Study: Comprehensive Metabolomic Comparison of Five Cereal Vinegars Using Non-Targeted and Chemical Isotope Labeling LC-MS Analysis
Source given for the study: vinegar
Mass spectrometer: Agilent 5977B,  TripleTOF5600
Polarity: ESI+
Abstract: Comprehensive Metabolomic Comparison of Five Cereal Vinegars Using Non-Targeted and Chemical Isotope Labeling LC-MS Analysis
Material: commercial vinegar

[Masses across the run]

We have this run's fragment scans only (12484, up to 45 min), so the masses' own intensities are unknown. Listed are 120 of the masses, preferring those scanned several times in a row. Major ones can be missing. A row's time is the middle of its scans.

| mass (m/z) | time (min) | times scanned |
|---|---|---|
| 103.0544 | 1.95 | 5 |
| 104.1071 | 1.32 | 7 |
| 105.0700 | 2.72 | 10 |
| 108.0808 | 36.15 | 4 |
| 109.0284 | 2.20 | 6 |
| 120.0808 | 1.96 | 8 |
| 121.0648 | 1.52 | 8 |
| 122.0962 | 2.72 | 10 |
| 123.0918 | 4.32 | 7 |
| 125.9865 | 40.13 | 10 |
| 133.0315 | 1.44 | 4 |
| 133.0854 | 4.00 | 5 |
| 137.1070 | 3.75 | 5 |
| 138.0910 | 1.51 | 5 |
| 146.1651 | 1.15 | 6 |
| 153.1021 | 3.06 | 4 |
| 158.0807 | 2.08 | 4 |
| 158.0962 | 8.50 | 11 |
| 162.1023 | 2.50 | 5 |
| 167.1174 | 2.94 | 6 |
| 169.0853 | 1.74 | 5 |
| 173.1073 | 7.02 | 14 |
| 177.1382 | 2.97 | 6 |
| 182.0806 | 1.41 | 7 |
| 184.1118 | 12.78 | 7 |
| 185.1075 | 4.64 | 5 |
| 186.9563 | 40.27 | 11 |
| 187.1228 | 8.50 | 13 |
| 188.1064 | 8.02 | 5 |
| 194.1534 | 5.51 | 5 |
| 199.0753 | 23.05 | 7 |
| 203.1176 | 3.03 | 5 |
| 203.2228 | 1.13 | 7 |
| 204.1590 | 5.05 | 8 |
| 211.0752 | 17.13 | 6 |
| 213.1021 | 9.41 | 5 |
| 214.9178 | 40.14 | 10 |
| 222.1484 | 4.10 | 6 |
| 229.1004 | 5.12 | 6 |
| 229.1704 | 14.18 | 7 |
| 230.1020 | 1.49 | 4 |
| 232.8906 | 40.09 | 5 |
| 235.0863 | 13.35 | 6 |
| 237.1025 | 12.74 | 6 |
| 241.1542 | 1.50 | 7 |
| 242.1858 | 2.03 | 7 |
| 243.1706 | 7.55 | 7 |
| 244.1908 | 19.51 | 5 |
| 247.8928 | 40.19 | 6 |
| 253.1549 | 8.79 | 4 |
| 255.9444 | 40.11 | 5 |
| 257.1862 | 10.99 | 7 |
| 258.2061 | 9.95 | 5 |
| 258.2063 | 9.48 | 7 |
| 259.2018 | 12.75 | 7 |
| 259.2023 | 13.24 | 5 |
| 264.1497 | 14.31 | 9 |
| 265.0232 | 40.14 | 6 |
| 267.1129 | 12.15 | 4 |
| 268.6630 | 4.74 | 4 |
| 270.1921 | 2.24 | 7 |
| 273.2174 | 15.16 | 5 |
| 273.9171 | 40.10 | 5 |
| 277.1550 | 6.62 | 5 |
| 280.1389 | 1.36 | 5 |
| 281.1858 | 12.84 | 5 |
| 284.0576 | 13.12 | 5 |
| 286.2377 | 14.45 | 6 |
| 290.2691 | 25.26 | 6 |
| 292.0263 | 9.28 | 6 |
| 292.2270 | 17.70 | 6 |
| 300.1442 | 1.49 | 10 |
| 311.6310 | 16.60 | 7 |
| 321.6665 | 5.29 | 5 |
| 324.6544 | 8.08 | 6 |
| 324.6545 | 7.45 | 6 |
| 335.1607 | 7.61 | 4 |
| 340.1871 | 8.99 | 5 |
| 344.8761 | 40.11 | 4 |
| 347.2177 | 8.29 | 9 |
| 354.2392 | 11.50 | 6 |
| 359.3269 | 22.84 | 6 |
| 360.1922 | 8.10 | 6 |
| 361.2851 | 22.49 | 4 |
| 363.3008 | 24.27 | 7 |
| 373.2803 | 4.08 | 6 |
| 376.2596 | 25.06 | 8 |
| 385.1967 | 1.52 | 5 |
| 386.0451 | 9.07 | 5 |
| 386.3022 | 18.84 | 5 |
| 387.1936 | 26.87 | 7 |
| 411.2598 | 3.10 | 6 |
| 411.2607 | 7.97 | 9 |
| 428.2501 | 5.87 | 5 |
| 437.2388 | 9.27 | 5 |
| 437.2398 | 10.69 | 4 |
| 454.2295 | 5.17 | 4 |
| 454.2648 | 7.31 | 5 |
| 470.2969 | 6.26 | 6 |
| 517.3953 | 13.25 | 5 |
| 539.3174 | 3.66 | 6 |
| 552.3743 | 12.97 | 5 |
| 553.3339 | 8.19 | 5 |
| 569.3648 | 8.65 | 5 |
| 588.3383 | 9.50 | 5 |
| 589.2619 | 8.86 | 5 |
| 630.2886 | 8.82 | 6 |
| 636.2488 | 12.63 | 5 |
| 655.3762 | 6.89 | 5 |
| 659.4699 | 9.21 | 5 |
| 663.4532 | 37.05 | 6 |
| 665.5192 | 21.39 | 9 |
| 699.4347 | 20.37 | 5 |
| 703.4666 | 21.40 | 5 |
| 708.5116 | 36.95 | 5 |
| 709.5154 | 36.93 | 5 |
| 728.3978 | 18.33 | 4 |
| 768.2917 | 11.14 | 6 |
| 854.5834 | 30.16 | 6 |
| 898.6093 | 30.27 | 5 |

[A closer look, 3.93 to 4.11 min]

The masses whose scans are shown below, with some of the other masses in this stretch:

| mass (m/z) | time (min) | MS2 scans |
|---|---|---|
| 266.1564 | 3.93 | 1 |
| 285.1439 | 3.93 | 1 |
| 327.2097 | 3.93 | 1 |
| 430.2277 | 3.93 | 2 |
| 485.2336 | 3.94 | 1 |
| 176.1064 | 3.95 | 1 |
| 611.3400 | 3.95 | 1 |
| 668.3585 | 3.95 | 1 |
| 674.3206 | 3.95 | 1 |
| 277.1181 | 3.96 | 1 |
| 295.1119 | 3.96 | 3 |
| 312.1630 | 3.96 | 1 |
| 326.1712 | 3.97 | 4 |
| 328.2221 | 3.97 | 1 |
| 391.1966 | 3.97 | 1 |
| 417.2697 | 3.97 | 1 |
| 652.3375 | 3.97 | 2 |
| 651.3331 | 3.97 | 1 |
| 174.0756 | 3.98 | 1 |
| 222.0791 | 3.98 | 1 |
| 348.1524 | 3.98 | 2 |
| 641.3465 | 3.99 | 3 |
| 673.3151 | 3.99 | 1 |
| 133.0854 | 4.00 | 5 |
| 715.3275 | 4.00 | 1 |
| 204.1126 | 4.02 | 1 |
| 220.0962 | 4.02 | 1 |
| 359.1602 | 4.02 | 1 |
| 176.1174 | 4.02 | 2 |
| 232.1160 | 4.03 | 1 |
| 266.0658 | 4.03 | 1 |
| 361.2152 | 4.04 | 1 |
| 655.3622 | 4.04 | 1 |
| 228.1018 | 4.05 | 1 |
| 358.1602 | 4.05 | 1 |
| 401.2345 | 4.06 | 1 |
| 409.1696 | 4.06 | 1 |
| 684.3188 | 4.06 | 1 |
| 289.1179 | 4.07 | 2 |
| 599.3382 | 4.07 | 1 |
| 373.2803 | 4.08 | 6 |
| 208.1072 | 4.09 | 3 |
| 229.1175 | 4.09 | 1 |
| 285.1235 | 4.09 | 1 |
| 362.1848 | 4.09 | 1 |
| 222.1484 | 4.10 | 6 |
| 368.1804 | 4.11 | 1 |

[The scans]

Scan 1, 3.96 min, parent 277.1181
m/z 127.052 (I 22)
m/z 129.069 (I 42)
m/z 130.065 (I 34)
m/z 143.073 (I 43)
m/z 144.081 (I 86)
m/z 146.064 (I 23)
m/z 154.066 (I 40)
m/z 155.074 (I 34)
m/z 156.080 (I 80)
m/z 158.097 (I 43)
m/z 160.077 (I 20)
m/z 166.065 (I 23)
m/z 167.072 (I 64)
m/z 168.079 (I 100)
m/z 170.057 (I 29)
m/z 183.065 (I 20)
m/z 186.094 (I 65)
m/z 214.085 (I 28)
Likely formula C14H16N2O4 ([M+H]+, ion C14H17N2O4+).
Peak assignments:
  214.085 C13H12NO2+ loss of CH5NO2
  183.065 C9H11O4+ loss of C5H6N2
  170.057 C8H10O4+•
  168.079 C9H12O3+•
  167.072 C9H11O3+
  166.065 C12H8N+
  160.077 C10H10NO+
  158.097 C11H12N+
  156.080 C11H10N+
  155.074 C11H9N+•
  154.066 C11H8N+
  144.081 C10H10N+
  143.073 C10H9N+•
  130.065 C9H8N+
  129.069 C10H9+
Structure candidates for C14H16N2O4 [M+H]+, most likely first:
  O=C(O)C1Cc2c([nH]c3ccccc23)C(C(O)CO)N1 7%
  O=C(O)C1Cc2c([nH]c3ccccc23)C(CO)(CO)N1 5%
  not listed 88%

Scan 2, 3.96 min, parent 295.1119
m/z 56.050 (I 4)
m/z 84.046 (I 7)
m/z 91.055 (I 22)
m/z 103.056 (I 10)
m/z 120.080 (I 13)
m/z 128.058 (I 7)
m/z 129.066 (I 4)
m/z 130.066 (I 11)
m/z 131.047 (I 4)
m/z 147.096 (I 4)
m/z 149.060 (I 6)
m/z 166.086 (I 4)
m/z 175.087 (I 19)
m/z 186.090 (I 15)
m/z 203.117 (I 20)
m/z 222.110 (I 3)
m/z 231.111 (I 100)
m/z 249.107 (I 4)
Likely formula C14H18N2O3S ([M+H]+, ion C14H19N2O3S+).
Peak assignments:
  231.111 C13H15N2O2+ loss of CH4OS
  203.117 C12H15N2O+ loss of C2H4O2S
  175.087 C10H11N2O+
  166.086 C9H12NO2+
  149.060 C9H9O2+
  130.066 C9H8N+
  129.066 C5H9N2O2+
  120.080 C8H10N+
  91.055 C7H7+

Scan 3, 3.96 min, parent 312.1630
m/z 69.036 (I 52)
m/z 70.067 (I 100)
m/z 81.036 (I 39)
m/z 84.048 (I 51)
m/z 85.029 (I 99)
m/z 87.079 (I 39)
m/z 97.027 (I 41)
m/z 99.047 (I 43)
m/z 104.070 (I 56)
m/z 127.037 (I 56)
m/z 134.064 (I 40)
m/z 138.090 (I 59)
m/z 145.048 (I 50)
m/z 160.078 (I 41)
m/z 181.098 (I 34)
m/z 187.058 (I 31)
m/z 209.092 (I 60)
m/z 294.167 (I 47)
Ion formula probably C12H26NO8+. A better scan would help confirm this. Much of the strong signal is not assigned to this ion.

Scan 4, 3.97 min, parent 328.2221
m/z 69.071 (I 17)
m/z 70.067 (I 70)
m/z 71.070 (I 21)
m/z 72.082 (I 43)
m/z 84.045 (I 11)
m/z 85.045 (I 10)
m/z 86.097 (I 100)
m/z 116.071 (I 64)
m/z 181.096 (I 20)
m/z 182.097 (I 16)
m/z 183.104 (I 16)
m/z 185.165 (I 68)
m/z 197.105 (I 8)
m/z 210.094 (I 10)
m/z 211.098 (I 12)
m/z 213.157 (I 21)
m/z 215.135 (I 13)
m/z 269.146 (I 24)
Likely formula C16H29N3O4 ([M+H]+, ion C16H30N3O4+).
Peak assignments:
  211.098 C11H15O4+
  185.165 C10H21N2O+
  183.104 C13H13N+•
  182.097 C13H12N+
  181.096 C9H13N2O2+
  116.071 C5H10NO2+
  86.097 C5H12N+
  84.045 C4H6NO+
  72.082 C4H10N+
  69.071 C5H9+

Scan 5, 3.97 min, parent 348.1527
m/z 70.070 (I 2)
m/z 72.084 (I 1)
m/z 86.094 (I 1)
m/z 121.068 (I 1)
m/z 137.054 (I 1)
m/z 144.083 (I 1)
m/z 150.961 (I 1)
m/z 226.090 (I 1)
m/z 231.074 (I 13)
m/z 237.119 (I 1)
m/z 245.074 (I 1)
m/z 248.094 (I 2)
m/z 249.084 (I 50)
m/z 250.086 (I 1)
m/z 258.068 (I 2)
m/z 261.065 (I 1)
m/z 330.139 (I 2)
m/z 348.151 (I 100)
Ion formula C15H23N3NaO5+; adduct and structure open. Another ion of the same compound would help confirm this.
Peak assignments:
  348.151 C15H23N3NaO5+ precursor
  249.084 C10H14N2NaO4+ loss of C5H9NO
  231.074 C10H12N2NaO3+

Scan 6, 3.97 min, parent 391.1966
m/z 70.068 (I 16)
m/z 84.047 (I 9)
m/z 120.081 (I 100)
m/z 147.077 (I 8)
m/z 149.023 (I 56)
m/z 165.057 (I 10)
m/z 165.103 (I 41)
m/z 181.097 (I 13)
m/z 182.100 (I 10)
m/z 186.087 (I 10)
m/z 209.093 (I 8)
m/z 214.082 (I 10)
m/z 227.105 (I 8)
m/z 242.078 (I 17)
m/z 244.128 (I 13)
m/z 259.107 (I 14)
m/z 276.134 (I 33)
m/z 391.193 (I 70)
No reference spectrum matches. Ranked ion formulas (unconfirmed): C19H27N4O5+, score 0.11. By mass alone: 120.081 C8H10N+. Possible markers: 120.081 (phenylalanine immonium).

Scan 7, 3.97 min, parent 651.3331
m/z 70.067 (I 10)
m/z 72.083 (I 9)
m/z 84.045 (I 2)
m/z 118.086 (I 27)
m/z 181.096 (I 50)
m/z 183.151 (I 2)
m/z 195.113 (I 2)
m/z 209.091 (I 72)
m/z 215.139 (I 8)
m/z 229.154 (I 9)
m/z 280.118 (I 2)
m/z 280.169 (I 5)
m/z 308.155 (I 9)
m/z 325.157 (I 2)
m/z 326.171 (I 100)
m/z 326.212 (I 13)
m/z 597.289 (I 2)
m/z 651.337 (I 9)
Ion formula probably C30H47N6O10+. Another ion of the same compound would help confirm this.
Peak assignments:
  651.337 C30H47N6O10+ precursor
  326.212 C21H28NO2+
  326.171 C15H24N3O5+
  308.155 C10H22N5O6+
  280.169 C19H22NO+
  229.154 C11H21N2O3+
  215.139 C10H19N2O3+
  209.091 C10H13N2O3+
  181.096 C9H13N2O2+
  118.086 C5H12NO2+

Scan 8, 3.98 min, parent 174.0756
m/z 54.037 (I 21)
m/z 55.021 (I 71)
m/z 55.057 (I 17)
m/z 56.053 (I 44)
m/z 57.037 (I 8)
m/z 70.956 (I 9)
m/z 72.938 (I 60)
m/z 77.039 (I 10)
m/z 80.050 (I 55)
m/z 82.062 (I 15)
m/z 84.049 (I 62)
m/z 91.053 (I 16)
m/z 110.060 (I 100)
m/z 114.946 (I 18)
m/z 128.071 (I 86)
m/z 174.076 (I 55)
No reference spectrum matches. No formula scored well. Neutral losses: CH2O2 to 128.071, CH2O2 + H2O to 110.060. By mass alone: 128.071 C6H10NO2+, 80.050 C5H6N+.

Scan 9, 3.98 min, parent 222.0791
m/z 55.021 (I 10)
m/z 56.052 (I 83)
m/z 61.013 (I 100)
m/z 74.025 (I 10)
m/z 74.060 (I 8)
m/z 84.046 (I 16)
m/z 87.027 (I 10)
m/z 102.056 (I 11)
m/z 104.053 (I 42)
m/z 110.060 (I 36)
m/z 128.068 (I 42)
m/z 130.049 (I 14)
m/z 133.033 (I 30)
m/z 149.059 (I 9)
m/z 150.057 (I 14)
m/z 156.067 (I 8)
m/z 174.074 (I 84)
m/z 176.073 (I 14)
Ion formula probably C8H16NO4S+. This spectrum alone may not be enough to confirm it. Much of the strong signal is not assigned to this ion.

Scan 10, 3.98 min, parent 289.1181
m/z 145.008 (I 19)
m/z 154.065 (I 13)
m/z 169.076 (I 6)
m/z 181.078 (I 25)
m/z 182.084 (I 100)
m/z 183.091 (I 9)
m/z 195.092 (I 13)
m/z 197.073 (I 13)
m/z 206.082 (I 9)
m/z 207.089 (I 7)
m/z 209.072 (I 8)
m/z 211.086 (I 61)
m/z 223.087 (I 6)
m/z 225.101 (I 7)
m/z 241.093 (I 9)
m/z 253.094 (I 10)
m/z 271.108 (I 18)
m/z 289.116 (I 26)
Likely formula C15H16N2O4 ([M+H]+, ion C15H17N2O4+).
Peak assignments:
  289.116 C15H17N2O4+ precursor
  271.108 C15H15N2O3+ loss of H2O
  225.101 C14H13N2O+ loss of CH2O2 + H2O
  223.087 C14H11N2O+
  211.086 C13H11N2O+ loss of C2H6O3
  209.072 C13H9N2O+
  206.082 C11H12NO3+ loss of C4H5NO
  195.092 C13H11N2+ loss of C2H6O4
  183.091 C12H11N2+
  182.084 C12H10N2+•
  169.076 C11H9N2+
  154.065 C11H8N+
Structure candidates for C15H16N2O4 [M+H]+, most likely first:
  OCC(O)C(O)C(O)c1nccc2c1[nH]c1ccccc12 (in silico) 15%
  not listed 85%

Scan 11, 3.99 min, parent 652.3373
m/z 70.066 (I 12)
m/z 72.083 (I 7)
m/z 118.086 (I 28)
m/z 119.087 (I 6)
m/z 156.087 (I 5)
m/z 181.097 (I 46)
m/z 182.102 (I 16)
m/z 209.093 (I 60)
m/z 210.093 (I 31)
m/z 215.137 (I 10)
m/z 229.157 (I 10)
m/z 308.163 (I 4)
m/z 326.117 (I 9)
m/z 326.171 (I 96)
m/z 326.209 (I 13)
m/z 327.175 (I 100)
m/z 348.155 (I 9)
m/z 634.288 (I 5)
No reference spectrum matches. No formula scored well. By mass alone: 118.086 C5H12NO2+, 70.066 C4H8N+.

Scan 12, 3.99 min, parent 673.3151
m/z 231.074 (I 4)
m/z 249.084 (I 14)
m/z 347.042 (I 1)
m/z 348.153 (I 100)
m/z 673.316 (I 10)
Ion formula C30H46N6NaO10+; adduct and structure open. Another ion of the same compound would help confirm this.

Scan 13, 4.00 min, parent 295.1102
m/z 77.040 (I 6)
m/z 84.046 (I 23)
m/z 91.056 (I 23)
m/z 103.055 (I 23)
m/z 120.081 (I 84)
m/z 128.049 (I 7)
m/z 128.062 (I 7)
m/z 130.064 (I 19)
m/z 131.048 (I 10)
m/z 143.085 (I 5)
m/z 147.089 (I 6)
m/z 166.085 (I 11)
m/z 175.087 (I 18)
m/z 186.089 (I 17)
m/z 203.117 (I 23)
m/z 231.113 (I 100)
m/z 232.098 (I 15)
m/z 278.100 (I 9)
Likely formula C14H18N2O3S ([M+H]+, ion C14H19N2O3S+).
Peak assignments:
  232.098 C13H14NO3+ loss of CH5NS
  231.113 C13H15N2O2+ loss of CH4OS
  203.117 C12H15N2O+ loss of C2H4O2S
  175.087 C10H11N2O+
  143.085 C11H11+
  130.064 C9H8N+
  128.049 C9H6N+
  120.081 C8H10N+
  103.055 C8H7+

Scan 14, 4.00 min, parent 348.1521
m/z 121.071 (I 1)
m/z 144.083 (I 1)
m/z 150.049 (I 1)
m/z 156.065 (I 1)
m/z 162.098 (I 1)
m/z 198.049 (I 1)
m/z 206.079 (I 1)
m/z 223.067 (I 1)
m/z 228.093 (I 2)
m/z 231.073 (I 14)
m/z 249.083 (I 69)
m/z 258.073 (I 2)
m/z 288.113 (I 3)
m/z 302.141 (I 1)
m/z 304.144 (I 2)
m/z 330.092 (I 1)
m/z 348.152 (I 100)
Ion formula C15H23N3NaO5+; adduct and structure open. Another ion of the same compound would help confirm this.

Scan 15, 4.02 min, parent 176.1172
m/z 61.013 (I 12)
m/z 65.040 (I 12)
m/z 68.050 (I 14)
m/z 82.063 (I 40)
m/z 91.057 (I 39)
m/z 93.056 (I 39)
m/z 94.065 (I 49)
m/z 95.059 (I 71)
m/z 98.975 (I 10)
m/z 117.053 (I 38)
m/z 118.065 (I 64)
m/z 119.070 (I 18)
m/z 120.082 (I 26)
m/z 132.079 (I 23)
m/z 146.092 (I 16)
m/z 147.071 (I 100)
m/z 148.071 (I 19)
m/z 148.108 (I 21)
Ion formula probably C10H14N3+. A better scan would help confirm this. Much of the strong signal is not assigned to this ion.

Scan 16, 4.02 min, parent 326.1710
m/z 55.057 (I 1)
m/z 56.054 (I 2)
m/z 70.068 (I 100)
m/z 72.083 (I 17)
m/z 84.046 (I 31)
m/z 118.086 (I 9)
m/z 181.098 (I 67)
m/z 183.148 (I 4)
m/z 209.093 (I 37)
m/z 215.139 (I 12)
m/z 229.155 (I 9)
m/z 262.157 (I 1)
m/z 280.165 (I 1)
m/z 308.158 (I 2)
Ion formula probably C15H24N3O5+. A better scan would help confirm this. Much of the strong signal is not assigned to this ion.

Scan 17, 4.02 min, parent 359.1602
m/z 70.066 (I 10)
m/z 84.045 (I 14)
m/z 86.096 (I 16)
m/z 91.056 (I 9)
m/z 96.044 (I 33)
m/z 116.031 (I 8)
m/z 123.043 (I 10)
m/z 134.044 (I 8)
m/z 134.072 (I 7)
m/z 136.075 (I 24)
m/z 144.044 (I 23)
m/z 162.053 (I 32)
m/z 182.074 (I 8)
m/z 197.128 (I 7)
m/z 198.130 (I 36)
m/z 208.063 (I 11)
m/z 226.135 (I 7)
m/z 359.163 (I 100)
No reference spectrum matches. No formula scored well. By mass alone: 86.096 C5H12N+, 84.045 C4H6NO+, 70.066 C4H8N+. Possible markers: 86.096 (leucine or isoleucine immonium), 84.045 (glutamate or glutamine fragment), 70.066 (proline immonium).

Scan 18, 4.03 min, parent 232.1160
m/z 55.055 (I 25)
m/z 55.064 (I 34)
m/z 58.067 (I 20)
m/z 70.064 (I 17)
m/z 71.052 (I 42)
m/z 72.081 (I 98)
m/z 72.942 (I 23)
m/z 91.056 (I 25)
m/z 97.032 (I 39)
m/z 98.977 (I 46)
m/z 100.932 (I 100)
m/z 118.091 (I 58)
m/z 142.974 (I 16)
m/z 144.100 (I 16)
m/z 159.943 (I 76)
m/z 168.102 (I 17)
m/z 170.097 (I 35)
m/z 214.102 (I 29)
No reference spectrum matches. No formula scored well. Neutral losses: C6H10O5 to 70.064. By mass alone: 170.097 C12H12N+, 72.081 C4H10N+, 70.064 C4H8N+. Possible markers: 70.064 (proline immonium).

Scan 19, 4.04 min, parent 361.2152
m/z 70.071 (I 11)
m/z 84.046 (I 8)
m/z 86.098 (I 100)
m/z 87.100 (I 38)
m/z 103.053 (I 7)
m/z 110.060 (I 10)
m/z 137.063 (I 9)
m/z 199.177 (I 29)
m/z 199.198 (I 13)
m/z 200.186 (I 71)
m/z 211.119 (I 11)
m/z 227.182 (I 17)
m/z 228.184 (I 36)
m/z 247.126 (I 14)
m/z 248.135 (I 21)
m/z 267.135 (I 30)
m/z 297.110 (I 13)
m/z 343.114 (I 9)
Ion formula probably C16H30N3O6+. What was isolated is the M+1 isotope of that ion.

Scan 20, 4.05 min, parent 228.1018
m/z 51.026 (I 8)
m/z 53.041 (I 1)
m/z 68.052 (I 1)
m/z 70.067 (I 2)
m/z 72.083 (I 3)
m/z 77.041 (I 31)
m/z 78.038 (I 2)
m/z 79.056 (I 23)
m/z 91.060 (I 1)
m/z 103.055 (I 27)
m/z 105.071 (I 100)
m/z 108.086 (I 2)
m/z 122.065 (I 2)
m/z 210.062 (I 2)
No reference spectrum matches. No formula scored well. By mass alone: 105.071 C8H9+, 103.055 C8H7+.

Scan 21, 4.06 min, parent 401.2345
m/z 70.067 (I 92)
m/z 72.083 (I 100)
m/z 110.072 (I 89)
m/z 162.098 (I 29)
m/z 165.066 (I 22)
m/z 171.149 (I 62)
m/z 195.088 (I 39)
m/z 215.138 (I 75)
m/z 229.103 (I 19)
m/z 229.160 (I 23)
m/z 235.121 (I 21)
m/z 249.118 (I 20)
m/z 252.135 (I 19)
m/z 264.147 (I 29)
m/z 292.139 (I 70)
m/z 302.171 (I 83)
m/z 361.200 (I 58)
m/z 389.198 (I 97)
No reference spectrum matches. No formula scored well.

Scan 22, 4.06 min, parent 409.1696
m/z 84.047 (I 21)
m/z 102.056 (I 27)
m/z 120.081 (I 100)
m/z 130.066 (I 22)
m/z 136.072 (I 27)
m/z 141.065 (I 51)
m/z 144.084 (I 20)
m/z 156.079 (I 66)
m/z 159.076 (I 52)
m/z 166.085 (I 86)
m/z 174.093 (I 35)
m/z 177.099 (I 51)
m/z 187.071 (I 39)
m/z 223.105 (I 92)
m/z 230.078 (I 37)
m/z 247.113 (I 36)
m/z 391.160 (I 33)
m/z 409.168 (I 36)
Ion formula probably C18H25N4O7+.
Peak assignments:
  409.168 C18H25N4O7+ precursor
  391.160 C18H23N4O6+ loss of H2O
  230.078 C8H12N3O5+
  223.105 C6H15N4O5+
  187.071 C7H11N2O4+
  174.093 C11H12NO+
  159.076 C6H11N2O3+
  141.065 C6H9N2O2+
  136.072 C3H10N3O3+
  130.066 C9H8N+
  120.081 C8H10N+
  102.056 C4H8NO2+

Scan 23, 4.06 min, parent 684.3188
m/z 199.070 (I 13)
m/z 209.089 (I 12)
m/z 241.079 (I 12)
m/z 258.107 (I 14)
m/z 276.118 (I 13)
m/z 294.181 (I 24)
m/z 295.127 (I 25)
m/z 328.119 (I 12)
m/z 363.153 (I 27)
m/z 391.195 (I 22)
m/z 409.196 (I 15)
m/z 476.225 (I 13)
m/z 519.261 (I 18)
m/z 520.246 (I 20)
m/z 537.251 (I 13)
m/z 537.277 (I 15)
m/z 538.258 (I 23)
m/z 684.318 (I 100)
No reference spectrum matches. Ranked ion formulas (unconfirmed): C28H50N3O16+, score 0.10.

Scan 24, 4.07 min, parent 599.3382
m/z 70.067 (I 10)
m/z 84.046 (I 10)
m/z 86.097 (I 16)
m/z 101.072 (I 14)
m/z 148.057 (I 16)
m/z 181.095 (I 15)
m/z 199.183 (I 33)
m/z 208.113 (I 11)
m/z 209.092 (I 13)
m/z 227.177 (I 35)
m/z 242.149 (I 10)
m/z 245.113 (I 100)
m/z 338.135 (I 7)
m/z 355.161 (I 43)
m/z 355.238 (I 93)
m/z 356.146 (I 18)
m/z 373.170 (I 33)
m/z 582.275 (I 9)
Likely formula C27H46N6O9 ([M+H]+, ion C27H47N6O9+).
Peak assignments:
  356.146 C15H22N3O7+
  355.238 C22H31N2O2+
  355.161 C15H23N4O6+
  338.135 C15H20N3O6+
  242.149 C11H20N3O3+
  227.177 C12H23N2O2+
  209.092 C10H13N2O3+
  208.113 C15H14N+
  101.072 C4H9N2O+
  86.097 C5H12N+

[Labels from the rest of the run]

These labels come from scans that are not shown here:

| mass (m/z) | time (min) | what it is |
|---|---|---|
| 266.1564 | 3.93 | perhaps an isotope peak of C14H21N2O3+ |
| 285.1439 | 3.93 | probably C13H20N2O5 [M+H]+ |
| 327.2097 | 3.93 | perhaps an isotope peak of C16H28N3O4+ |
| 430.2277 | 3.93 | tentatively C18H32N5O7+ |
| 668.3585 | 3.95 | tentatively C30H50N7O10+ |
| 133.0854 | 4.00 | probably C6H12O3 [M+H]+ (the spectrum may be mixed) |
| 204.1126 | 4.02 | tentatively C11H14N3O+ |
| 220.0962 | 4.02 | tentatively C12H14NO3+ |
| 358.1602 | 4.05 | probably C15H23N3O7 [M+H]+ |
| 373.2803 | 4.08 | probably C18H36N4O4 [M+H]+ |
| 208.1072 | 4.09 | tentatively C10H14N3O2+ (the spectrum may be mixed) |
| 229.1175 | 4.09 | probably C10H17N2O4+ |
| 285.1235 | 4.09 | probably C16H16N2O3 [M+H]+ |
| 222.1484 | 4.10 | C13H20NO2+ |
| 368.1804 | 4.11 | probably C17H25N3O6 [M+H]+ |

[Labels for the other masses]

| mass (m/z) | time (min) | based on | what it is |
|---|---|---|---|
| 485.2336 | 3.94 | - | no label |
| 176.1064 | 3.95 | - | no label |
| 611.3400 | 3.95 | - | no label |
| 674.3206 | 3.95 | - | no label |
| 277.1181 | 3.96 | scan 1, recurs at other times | probably C14H16N2O4 [M+H]+ (perhaps background, or a peak's tail) |
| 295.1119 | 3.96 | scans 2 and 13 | probably C14H18N2O3S [M+H]+ |
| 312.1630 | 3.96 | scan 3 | tentatively C12H26NO8+ (the spectrum may be mixed) |
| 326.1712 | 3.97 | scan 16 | tentatively C15H24N3O5+ (the spectrum may be mixed) |
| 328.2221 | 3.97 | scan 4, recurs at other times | probably C16H29N3O4 [M+H]+ (perhaps background, or a peak's tail) |
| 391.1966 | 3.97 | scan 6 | no label |
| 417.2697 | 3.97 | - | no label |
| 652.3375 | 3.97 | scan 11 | no label |
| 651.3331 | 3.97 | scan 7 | tentatively C30H47N6O10+ |
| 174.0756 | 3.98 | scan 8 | no label |
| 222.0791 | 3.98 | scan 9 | tentatively C8H16NO4S+ (the spectrum may be mixed) |
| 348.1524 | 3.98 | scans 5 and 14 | probably C15H23N3NaO5+ |
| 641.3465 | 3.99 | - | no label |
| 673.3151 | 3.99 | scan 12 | probably C30H46N6NaO10+ |
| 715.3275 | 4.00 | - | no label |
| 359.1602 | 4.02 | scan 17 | no label |
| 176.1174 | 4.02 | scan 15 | tentatively C10H14N3+ (the spectrum may be mixed) |
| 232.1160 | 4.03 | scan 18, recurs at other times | no label (perhaps background, or a peak's tail) |
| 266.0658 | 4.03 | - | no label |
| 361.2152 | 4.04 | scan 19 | perhaps an isotope peak of C16H30N3O6+ |
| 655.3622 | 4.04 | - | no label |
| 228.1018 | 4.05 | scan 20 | no label |
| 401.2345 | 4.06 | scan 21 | no label |
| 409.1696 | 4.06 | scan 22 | tentatively C18H25N4O7+ |
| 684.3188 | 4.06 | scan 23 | no label |
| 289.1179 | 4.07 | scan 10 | probably C15H16N2O4 [M+H]+ |
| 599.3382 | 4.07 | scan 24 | probably C27H46N6O9 [M+H]+ |
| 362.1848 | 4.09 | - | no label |